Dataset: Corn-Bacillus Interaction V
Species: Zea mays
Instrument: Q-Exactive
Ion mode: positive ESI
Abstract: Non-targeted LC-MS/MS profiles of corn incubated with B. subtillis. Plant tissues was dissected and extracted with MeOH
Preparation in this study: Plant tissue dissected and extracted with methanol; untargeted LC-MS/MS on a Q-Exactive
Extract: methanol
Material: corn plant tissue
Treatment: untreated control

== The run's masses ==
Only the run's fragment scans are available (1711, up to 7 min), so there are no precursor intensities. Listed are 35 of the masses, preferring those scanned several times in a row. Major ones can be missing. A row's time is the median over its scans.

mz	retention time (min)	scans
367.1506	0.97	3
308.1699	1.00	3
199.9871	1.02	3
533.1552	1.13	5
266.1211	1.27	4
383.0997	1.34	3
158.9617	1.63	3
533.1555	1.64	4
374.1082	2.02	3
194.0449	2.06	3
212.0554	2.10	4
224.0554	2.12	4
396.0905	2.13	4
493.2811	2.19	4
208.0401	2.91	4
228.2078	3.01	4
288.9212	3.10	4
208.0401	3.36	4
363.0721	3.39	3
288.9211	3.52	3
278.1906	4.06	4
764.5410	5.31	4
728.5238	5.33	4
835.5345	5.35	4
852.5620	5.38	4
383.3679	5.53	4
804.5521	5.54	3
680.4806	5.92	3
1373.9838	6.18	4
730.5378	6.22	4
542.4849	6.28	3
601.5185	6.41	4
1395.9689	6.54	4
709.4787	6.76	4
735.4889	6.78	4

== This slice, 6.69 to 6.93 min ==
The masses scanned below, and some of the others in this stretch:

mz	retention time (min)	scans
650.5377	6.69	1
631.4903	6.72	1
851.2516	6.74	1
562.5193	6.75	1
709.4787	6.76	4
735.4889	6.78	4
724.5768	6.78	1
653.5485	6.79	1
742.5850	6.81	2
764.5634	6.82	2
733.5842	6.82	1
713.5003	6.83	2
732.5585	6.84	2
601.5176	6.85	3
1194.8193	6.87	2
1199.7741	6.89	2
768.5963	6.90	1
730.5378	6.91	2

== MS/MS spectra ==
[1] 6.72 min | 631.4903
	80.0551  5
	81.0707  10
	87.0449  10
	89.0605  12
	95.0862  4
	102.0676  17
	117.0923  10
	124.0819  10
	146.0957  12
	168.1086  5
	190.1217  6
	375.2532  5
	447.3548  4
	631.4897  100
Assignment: Ion C37H68NaO6+, likely [M+Na]+ of C37H68O6; structure open.

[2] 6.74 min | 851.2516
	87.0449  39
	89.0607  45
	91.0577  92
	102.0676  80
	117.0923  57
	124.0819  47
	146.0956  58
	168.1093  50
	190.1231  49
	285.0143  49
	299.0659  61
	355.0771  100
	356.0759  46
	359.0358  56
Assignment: Likely siloxane background ion. A better scan would help confirm this.

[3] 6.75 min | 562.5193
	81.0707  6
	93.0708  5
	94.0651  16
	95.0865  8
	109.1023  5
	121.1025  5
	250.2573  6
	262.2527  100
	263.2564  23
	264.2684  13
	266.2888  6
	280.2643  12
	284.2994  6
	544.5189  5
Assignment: Fragment formulas: 262.2527 C18H32N+, 94.0651 C6H8N+. A weak lead: Cer 36:3;O2, C36H67NO3, [M+H]+.

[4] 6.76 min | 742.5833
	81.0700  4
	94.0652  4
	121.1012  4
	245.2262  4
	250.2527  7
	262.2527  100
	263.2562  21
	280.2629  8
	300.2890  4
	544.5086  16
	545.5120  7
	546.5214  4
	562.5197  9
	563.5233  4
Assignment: [M+H]+ of HexCer 36:2;O3, C42H79NO9.

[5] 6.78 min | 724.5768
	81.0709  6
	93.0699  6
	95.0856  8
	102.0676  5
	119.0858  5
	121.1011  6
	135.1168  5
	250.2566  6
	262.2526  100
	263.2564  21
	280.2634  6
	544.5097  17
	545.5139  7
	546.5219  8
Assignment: Elutes with scan 4, and the two masses fit one molecule, C42H79NO9, as [M+H]+ there and [M+H-H2O]+ here. From this scan alone: Losses: C6H12O6 (a hexose) to 544.5097. Level 3: C42H77NO8 | [M+H]+ | HexCer 18:2;O2/18:1 or isomer.

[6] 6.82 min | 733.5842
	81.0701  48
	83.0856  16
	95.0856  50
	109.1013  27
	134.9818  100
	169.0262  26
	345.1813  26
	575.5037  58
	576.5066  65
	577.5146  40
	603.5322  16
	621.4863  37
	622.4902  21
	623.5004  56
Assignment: Low-mass fragments fit 109.1013 C8H13+, 95.0856 C7H11+, 83.0856 C6H11+, 81.0701 C6H9+.

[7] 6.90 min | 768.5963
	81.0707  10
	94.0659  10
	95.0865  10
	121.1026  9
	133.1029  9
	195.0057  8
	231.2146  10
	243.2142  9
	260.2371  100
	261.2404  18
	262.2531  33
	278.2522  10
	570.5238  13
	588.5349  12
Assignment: Precursor loses C6H12O6 to 588.5349. A weak lead: HexCer 38:3;O3, C44H81NO9, [M+H]+.

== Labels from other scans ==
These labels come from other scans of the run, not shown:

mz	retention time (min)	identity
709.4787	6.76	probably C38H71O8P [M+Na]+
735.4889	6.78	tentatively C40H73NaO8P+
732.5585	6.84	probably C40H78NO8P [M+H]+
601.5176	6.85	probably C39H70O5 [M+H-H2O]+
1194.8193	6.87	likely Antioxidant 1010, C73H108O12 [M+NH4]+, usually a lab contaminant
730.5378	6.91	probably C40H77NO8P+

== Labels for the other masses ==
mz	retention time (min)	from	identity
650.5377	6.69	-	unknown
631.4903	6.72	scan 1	probably C37H68O6 [M+Na]+
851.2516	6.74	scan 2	probably a siloxane background ion
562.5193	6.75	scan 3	tentatively Cer 36:3;O2, C36H67NO3 [M+H]+
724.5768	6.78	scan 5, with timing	tentatively HexCer 18:2;O2/18:1 or an isomer, C42H77NO8 [M+H]+, though it may just be [M+H-H2O]+ of the molecule that gives 742.5850 (HexCer 36:2;O3)
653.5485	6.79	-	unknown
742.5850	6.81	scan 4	HexCer 36:2;O3, C42H79NO9 [M+H]+
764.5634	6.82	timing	probably [M+Na]+ of the molecule that gives 742.5850 (HexCer 36:2;O3)
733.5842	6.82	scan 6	unknown
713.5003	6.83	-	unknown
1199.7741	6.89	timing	probably [M+Na]+ of the molecule that gives 1194.8193 (likely Antioxidant 1010), usually a lab contaminant
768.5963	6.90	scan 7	tentatively HexCer 38:3;O3, C44H81NO9 [M+H]+

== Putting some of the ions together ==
- At 6.81 min, 2 masses probably come from one molecule, HexCer 36:2;O3 (C42H79NO9): 742.5850 [M+H]+ and 764.5634 [M+Na]+.
- At 6.87 min, 2 masses probably come from one molecule, likely Antioxidant 1010 (C73H108O12), usually a lab contaminant: 1194.8193 [M+NH4]+ and 1199.7741 [M+Na]+.